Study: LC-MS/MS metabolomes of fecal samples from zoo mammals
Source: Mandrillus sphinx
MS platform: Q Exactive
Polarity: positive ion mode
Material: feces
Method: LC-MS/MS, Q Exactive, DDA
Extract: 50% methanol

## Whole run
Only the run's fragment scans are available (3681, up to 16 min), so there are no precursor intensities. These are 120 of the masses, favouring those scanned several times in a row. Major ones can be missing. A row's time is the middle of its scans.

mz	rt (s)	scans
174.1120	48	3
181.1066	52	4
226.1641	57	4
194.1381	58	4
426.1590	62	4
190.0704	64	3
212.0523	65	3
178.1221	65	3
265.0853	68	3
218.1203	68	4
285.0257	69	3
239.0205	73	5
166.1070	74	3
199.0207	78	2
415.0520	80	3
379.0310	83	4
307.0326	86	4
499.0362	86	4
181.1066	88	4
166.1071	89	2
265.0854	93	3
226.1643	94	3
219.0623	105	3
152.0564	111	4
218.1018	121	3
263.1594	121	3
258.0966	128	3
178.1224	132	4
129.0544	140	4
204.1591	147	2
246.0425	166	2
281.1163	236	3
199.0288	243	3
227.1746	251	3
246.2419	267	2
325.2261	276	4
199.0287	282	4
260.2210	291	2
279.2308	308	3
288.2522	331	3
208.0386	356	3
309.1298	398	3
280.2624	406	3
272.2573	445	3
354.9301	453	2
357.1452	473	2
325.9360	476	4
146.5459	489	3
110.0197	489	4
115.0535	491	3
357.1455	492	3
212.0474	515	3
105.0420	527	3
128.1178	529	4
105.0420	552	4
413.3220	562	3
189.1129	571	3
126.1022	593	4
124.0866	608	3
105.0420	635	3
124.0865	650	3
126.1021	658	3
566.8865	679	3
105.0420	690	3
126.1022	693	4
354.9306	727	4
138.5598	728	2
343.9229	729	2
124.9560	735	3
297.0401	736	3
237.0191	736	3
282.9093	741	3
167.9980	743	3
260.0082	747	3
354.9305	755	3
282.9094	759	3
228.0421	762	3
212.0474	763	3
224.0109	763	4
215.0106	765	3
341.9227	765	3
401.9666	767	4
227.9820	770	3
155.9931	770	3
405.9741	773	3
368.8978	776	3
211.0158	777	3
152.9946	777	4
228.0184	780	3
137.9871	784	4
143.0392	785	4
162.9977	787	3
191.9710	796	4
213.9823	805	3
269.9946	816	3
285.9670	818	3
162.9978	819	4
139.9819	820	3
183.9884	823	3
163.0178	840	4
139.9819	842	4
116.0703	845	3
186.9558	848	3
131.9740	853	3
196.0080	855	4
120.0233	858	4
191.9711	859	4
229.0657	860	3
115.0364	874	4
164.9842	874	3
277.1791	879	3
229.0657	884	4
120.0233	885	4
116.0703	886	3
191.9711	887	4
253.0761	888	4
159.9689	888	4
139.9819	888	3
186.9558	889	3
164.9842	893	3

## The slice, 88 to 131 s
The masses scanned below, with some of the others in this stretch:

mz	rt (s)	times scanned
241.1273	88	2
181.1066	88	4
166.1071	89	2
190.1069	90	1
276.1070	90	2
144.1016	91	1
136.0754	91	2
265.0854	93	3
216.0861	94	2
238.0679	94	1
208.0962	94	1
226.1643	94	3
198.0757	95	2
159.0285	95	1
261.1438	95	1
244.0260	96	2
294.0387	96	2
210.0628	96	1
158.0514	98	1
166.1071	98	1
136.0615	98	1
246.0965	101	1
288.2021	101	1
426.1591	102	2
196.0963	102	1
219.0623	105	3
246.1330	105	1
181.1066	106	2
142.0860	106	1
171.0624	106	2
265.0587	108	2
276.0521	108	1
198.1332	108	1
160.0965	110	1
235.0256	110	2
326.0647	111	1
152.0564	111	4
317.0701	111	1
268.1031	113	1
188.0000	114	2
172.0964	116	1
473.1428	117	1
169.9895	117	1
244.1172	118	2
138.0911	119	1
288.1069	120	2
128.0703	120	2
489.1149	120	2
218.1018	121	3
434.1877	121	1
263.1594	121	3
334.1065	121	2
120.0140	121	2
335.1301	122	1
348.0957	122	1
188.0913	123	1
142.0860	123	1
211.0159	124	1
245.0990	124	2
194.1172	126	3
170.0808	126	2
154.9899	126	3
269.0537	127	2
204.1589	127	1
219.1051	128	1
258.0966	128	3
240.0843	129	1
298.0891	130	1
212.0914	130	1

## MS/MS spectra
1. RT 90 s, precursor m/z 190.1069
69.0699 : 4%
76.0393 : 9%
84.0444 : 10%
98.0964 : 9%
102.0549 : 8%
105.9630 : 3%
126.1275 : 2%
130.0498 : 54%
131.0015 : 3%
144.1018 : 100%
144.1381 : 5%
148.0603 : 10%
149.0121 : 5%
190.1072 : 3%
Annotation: The ion is C8H16NO4+. Likely class: Carboxylic acids and derivatives. A better scan would help confirm this.
Peak formulas, by exact mass:
190.1072: C8H16NO4+ (precursor)
148.0603: C5H10NO4+ (C3H6 lost)
144.1018: C7H14NO2+ (CH2O2 lost)
130.0498: C5H8NO3+ (C3H8O lost)
102.0549: C4H8NO2+ (C4H8O2 lost)
98.0964: C6H12N+ (C2H4O4 lost)
84.0444: C4H6NO+
76.0393: C2H6NO2+

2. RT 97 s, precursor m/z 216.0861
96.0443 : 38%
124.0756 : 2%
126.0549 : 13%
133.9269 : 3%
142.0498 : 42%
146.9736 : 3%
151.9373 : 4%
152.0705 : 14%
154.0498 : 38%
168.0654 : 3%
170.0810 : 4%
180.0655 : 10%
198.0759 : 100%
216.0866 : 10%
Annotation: Ion C9H14NO5+, likely [M+H]+ of C9H13NO5; structure open.
Possible structures for C9H13NO5 [M+H]+ (probability):
O=C1C2CCC(O2)C(=O)N1CC(O)CO: 38%
O=C1C2CCC(O2)C(=O)N1C(CO)CO: 7%
CC1CC(=O)N(C(C(=O)O)C(C)O)C1=O: 4%
not listed: 51%
Peak formulas, by exact mass:
216.0866: C9H14NO5+ (precursor)
198.0759: C9H12NO4+ (H2O lost)
180.0655: C9H10NO3+ (2 H2O lost)
170.0810: C8H12NO3+ (CH2O2 lost)
154.0498: C7H8NO3+ (C2H6O2 lost)
152.0705: C8H10NO2+ (CH2O2 + H2O lost)
142.0498: C6H8NO3+ (C3H6O2 lost)
126.0549: C6H8NO2+ (C3H6O3 lost)
96.0443: C5H6NO+

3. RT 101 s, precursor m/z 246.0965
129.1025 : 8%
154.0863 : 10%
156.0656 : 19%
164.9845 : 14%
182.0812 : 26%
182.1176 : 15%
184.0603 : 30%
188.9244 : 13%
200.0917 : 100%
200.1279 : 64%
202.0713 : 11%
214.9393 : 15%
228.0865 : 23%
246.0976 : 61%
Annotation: Ion C10H16NO6+, likely [M+H]+ of C10H15NO6; structure open. Likely class: Carboxylic acids and derivatives.
Peak formulas, by exact mass:
246.0976: C10H16NO6+ (precursor)
228.0865: C10H14NO5+ (H2O lost)
202.0713: C8H12NO5+ (C2H4O lost)
200.0917: C9H14NO4+ (CH2O2 lost)
184.0603: C8H10NO4+ (C2H6O2 lost)
182.0812: C9H12NO3+ (CH2O2 + H2O lost)
156.0656: C7H10NO3+ (C3H6O3 lost)
154.0863: C8H12NO2+ (C2H4O4 lost)

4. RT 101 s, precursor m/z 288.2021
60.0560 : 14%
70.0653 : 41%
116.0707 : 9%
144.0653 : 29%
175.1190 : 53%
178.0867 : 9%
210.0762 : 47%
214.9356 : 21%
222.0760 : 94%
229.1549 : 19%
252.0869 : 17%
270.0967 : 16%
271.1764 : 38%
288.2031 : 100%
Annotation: Best ion formula, uncertain: C12H26N5O3+.

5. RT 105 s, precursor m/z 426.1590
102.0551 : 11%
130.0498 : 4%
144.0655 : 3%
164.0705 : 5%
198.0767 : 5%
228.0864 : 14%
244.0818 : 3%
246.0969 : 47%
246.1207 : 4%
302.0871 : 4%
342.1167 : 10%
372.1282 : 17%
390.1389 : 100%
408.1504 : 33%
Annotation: The ion is C16H28NO12+.
Peak formulas, by exact mass:
408.1504: C16H26NO11+ (H2O lost)
390.1389: C16H24NO10+ (2 H2O lost)
372.1282: C16H22NO9+ (3 H2O lost)
246.0969: C10H16NO6+
228.0864: C10H14NO5+
198.0767: C9H12NO4+
164.0705: C9H10NO2+
102.0551: C4H8NO2+

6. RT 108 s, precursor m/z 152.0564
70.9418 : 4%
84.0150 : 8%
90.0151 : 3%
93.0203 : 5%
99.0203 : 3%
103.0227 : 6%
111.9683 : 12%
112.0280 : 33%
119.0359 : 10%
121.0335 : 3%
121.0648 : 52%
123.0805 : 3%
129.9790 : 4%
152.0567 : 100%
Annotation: Reads as inorganic or metal-containing ion. A better scan would help confirm this.

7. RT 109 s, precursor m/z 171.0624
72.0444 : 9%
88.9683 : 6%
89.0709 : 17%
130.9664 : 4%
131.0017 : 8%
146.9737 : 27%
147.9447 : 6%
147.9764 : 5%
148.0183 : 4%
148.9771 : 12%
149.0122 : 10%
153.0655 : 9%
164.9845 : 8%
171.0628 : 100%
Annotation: Best ion formula, uncertain: C6H12NaO4+. Another ion of the same compound would help confirm this.

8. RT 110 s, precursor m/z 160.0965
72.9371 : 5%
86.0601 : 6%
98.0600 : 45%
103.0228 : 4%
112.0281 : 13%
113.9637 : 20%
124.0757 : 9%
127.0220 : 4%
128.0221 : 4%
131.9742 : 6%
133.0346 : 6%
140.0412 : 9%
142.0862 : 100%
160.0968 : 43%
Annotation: Best ion formula, uncertain: C7H14NO3+. Another ion of the same compound would help confirm this.
Peak formulas, by exact mass:
160.0968: C7H14NO3+ (precursor)
142.0862: C7H12NO2+ (H2O lost)
124.0757: C7H10NO+ (2 H2O lost)
98.0600: C5H8NO+ (C2H6O2 lost)
86.0601: C4H8NO+ (C3H6O2 lost)

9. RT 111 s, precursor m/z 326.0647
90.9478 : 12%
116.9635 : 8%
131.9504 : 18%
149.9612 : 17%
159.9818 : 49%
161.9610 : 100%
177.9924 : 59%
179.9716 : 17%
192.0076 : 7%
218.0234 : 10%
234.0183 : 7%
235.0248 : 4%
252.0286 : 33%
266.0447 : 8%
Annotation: Probably not a sample metabolite as such: iron adduct ion, FeC10H22O8+.

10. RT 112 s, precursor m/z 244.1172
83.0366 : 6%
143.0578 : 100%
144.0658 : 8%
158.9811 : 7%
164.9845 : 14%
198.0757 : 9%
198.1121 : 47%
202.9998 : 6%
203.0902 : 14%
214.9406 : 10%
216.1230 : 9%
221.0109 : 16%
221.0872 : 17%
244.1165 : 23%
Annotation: Best ion formula, uncertain: C11H18NO5+. Likely class: Carboxylic acids and derivatives.
Peak formulas, by exact mass:
244.1165: C11H18NO5+ (precursor)
216.1230: C10H18NO4+ (CO lost)
198.1121: C10H16NO3+ (CH2O2 lost)
198.0757: C9H12NO4+ (C2H6O lost)
144.0658: C6H10NO3+

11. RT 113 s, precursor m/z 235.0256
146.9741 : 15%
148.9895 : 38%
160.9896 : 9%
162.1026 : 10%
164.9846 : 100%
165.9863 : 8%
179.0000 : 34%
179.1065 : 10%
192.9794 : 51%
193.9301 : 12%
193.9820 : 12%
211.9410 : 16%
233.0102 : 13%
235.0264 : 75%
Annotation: Probably not a sample metabolite as such: iron adduct ion, FeC7H15O5+. A better scan would help confirm this.

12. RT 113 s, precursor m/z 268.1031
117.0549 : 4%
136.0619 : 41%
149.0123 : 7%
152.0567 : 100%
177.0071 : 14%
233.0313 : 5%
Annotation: Tentatively 2'-Deoxyguanosine, N=c1nc(O)c2ncn(C3CC(O)C(CO)O3)c2[nH]1 or a related isomer (C10H13N5O4, [M+H]+). Likely class: Purine nucleosides.
Possible structures for C10H13N5O4 [M+H]+ (probability):
2'-Deoxyguanosine, N=c1nc(O)c2ncn(C3CC(O)C(CO)O3)c2[nH]1: 38%
not listed: 62%
Peak formulas, by exact mass:
152.0567: C5H6N5O+
136.0619: C5H6N5+
117.0549: C5H9O3+

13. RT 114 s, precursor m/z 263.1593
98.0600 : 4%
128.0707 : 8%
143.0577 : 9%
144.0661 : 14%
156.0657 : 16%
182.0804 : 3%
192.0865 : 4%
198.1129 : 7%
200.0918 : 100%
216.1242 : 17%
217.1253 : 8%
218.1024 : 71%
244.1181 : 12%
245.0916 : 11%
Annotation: Neutral losses: C2H7N to 218.1024. By mass alone: 128.0707 C6H10NO2+. Tentative formulas, best first: C11H23N2O5+, score 0.33.

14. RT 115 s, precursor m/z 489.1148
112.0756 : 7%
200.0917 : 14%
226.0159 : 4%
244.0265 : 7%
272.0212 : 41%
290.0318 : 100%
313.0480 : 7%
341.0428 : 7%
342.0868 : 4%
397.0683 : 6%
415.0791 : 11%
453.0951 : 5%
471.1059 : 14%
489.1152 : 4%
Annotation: Neutral losses: H2O to 471.1059. By mass alone: 112.0756 C6H10NO+.

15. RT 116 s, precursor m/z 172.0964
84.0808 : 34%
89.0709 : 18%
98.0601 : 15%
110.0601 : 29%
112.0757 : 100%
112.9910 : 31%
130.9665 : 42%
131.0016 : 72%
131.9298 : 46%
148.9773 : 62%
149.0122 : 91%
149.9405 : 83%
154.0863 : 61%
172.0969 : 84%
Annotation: The ion is C8H14NO3+. Another ion of the same compound would help confirm this. Much of the strong signal is not assigned to this ion.

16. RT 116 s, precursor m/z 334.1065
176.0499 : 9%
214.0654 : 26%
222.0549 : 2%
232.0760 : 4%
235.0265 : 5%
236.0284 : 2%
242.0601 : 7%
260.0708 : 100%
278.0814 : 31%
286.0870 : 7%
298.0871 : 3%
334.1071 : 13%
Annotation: Formula only (level 4): ion C20H16NO4+; adduct uncertain.
Peak formulas, by exact mass:
334.1071: C20H16NO4+ (precursor)
286.0870: C19H12NO2+ (CH4O2 lost)
278.0814: C17H12NO3+ (C3H4O lost)
260.0708: C17H10NO2+ (C3H6O2 lost)

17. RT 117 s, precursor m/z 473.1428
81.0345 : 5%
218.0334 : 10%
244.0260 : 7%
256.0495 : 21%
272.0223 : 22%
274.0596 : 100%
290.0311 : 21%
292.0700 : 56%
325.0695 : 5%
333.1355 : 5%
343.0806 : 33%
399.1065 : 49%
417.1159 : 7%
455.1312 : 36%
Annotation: Formula only (level 4): C18H17FN10O5, [M+H]+.
Peak formulas, by exact mass:
417.1159: C18H13N10O3+
292.0700: C9H7FN9O2+
274.0596: C9H5FN9O+
81.0345: C2H6FO2+

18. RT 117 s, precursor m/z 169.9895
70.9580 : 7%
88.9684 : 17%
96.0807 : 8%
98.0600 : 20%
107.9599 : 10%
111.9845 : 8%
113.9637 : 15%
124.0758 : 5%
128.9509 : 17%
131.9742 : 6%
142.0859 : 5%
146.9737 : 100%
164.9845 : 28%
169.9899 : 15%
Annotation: Reads as inorganic or metal-containing ion.

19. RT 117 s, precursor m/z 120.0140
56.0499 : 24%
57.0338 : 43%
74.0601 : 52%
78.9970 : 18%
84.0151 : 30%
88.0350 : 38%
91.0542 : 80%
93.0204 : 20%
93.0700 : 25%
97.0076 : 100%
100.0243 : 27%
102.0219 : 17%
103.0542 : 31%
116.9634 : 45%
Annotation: Not annotated.

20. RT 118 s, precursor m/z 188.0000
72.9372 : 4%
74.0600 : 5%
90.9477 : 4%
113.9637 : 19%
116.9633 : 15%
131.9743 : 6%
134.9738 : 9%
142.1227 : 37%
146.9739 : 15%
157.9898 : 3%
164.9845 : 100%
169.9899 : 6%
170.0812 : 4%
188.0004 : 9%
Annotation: Reads as inorganic or metal-containing ion.

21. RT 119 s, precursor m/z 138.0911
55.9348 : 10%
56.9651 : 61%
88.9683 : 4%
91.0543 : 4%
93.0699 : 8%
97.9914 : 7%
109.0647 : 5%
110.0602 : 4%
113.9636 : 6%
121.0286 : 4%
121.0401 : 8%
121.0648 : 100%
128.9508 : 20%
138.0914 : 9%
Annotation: The ion is C8H12NO+.
Peak formulas, by exact mass:
138.0914: C8H12NO+ (precursor)
121.0648: C8H9O+ (NH3 lost)
109.0647: C7H9O+ (CH3N lost)
93.0699: C7H9+ (CH3NO lost)

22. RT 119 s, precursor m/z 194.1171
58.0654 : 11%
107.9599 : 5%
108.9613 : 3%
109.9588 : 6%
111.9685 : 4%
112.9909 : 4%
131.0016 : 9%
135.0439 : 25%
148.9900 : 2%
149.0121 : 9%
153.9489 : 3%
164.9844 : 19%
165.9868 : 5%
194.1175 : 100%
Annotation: Best ion formula, uncertain: C11H16NO2+.

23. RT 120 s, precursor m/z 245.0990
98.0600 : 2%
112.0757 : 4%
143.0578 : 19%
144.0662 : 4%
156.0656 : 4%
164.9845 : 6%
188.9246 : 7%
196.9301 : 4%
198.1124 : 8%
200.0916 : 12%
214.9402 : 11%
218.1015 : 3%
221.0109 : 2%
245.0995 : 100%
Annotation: By mass alone: 112.0757 C6H10NO+, 98.0600 C5H8NO+.

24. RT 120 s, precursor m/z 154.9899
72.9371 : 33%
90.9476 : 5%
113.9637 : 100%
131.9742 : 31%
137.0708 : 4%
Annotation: Reads as inorganic or metal-containing ion.

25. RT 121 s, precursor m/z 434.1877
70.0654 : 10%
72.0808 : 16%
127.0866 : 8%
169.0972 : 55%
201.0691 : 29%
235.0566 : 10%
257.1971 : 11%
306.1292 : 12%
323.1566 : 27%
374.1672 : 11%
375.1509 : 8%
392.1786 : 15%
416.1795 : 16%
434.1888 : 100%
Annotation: Ion C17H32N5O4S2+, likely [M+H]+ of C17H31N5O4S2; structure open. A better scan would help confirm this.
Peak formulas, by exact mass:
434.1888: C17H32N5O4S2+ (precursor)
416.1795: C17H30N5O3S2+ (H2O lost)
392.1786: C15H30N5O3S2+ (C2H2O lost)
375.1509: C15H27N4O3S2+ (C2H5NO lost)
374.1672: C15H28N5O2S2+ (C2H4O2 lost)
323.1566: C12H27N4O2S2+
257.1971: C12H25N4O2+
169.0972: C8H13N2O2+
127.0866: C6H11N2O+
72.0808: C4H10N+
70.0654: C4H8N+

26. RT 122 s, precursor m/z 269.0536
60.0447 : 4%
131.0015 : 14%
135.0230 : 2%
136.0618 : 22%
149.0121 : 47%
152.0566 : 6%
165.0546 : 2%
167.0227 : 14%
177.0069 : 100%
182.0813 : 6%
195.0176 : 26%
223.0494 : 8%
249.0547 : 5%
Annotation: Reads as metal adduct ion. A better scan would help confirm this.

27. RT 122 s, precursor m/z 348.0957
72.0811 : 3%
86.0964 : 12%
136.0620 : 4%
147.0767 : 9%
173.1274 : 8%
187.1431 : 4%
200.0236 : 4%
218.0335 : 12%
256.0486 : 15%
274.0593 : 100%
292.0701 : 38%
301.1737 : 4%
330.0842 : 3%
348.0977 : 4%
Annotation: By mass alone: 147.0767 C5H11N2O3+, 86.0964 C5H12N+.

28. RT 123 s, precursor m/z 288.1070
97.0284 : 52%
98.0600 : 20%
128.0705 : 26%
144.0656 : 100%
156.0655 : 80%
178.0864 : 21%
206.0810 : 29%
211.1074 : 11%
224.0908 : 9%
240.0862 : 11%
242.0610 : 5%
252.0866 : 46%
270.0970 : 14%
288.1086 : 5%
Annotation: The ion is C12H18NO7+.
Peak formulas, by exact mass:
288.1086: C12H18NO7+ (precursor)
270.0970: C12H16NO6+ (H2O lost)
252.0866: C12H14NO5+ (2 H2O lost)
240.0862: C11H14NO5+ (CH4O2 lost)
224.0908: C11H14NO4+ (CH2O2 + H2O lost)
206.0810: C11H12NO3+
178.0864: C10H12NO2+
156.0655: C7H10NO3+
144.0656: C6H10NO3+
128.0705: C6H10NO2+
98.0600: C5H8NO+
97.0284: C5H5O2+

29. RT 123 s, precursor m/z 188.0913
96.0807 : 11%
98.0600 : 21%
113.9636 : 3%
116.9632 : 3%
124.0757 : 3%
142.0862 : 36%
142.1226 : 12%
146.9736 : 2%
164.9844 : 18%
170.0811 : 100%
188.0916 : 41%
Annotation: The ion is C8H14NO4+.
Peak formulas, by exact mass:
188.0916: C8H14NO4+ (precursor)
170.0811: C8H12NO3+ (H2O lost)
142.0862: C7H12NO2+ (CH2O2 lost)
98.0600: C5H8NO+ (C3H6O3 lost)
96.0807: C6H10N+ (C2H4O4 lost)

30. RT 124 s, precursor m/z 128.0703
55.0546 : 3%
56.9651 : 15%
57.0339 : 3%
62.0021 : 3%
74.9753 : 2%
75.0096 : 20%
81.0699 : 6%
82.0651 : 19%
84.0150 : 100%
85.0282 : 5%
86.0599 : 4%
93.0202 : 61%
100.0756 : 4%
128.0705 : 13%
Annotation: Best ion formula, uncertain: C6H10NO2+. Possibly formed in the source. Much of the strong signal is not assigned to this ion.

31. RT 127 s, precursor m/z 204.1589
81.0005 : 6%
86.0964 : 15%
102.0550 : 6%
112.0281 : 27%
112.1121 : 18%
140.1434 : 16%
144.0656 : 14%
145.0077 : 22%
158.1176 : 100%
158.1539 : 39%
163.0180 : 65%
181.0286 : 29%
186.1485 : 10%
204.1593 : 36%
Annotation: Ion C10H22NO3+, likely [M+H]+ of C10H21NO3; structure open. Likely class: Carboxylic acids and derivatives.
Peak formulas, by exact mass:
204.1593: C10H22NO3+ (precursor)
186.1485: C10H20NO2+ (H2O lost)
158.1539: C9H20NO+ (CH2O2 lost)
158.1176: C8H16NO2+ (C2H6O lost)
140.1434: C9H18N+ (CH2O2 + H2O lost)
112.1121: C7H14N+ (C3H8O3 lost)
102.0550: C4H8NO2+
86.0964: C5H12N+

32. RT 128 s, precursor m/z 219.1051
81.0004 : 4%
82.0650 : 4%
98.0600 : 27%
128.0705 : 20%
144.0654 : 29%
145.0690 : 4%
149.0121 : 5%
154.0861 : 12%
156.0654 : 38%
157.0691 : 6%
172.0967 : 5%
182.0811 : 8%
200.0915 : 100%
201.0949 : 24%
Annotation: Ion C9H16NO5+, likely [M+H]+ of C9H15NO5; structure open. What was isolated is the M+1 isotope of that ion.

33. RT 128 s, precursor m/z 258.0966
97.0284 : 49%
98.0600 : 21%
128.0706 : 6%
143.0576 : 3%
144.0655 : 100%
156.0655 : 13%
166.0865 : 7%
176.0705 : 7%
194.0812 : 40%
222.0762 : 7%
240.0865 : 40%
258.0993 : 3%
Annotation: Ion C11H16NO6+, likely [M+H]+ of C11H15NO6; structure open.
Peak formulas, by exact mass:
258.0993: C11H16NO6+ (precursor)
240.0865: C11H14NO5+ (H2O lost)
222.0762: C11H12NO4+ (2 H2O lost)
194.0812: C10H12NO3+ (CH2O2 + H2O lost)
176.0705: C10H10NO2+
166.0865: C9H12NO2+ (C2H4O4 lost)
156.0655: C7H10NO3+
144.0655: C6H10NO3+
128.0706: C6H10NO2+
98.0600: C5H8NO+
97.0284: C5H5O2+

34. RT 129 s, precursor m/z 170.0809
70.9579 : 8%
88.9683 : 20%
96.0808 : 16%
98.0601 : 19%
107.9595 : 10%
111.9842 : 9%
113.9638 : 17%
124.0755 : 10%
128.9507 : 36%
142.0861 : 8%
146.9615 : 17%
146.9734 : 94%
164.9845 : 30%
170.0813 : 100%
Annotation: Best ion formula, uncertain: C8H12NO3+. Another ion of the same compound would help confirm this.

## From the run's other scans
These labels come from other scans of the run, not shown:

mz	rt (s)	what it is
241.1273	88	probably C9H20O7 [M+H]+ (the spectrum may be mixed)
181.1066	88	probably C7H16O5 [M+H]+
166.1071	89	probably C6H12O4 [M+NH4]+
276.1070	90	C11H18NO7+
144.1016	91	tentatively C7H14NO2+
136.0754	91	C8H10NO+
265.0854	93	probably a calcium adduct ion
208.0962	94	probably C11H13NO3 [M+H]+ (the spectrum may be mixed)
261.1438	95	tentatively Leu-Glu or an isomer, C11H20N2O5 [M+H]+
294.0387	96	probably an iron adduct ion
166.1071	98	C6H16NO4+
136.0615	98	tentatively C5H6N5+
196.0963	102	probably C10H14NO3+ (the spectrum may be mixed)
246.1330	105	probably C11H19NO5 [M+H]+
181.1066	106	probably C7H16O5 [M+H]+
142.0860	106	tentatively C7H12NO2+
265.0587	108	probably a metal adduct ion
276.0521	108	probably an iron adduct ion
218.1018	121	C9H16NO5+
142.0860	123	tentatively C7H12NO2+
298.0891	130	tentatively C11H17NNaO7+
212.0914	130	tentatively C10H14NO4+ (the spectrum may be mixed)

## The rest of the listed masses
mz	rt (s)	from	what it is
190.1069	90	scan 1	probably C8H16NO4+
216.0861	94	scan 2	probably C9H13NO5 [M+H]+
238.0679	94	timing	probably [M+Na]+ of the molecule that gives 216.0861 (C9H13NO5)
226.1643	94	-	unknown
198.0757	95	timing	probably [M+H-H2O]+ of the molecule that gives 216.0861 (C9H13NO5)
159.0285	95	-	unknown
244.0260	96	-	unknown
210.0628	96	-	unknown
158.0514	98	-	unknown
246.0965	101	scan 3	probably C10H15NO6 [M+H]+
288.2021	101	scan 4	tentatively C12H26N5O3+
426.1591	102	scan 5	C16H28NO12+
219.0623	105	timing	probably [M+K]+ of the molecule that gives 181.1066 (C7H16O5)
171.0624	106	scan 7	tentatively C6H12NaO4+
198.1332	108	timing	probably [M+NH4]+ of the molecule that gives 181.1066 (C7H16O5)
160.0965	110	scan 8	tentatively C7H14NO3+
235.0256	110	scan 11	probably an iron adduct ion
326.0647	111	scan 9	probably an iron adduct ion
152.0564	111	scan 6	probably an inorganic or metal-containing ion
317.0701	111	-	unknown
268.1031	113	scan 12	tentatively 2'-Deoxyguanosine or an isomer, C10H13N5O4 [M+H]+
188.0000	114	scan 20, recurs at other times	probably an inorganic or metal-containing ion (perhaps background, or a peak's tail)
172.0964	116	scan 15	probably C8H14NO3+ (the spectrum may be mixed)
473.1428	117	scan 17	probably C18H17FN10O5 [M+H]+
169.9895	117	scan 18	probably an inorganic or metal-containing ion
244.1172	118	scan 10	tentatively C11H18NO5+
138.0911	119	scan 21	C8H12NO+
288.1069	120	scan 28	C12H18NO7+
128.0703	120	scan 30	tentatively C6H10NO2+ (the spectrum may be mixed)
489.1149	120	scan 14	unknown
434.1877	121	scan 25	probably C17H31N5O4S2 [M+H]+
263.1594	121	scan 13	unknown
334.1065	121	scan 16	C20H16NO4+
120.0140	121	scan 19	unknown
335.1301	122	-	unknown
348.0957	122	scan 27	unknown
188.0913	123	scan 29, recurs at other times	C8H14NO4+ (perhaps background, or a peak's tail)
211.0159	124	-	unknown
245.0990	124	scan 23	unknown
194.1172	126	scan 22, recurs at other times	tentatively C11H16NO2+ (perhaps background, or a peak's tail)
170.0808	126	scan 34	tentatively C8H12NO3+
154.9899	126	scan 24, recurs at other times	probably an inorganic or metal-containing ion (perhaps background, or a peak's tail)
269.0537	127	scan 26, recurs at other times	probably a metal adduct ion (perhaps background, or a peak's tail)
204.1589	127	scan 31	probably C10H21NO3 [M+H]+
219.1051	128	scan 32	perhaps an isotope peak of C9H16NO5+
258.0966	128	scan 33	probably C11H15NO6 [M+H]+
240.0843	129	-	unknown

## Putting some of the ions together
- At 94 s, 3 masses probably come from one molecule, C9H13NO5: 216.0861 [M+H]+, 238.0679 [M+Na]+ and 198.0757 [M+H-H2O]+.
- At 106 s, 3 masses probably come from one molecule, C7H16O5: 181.1066 [M+H]+, 198.1332 [M+NH4]+ and 219.0623 [M+K]+.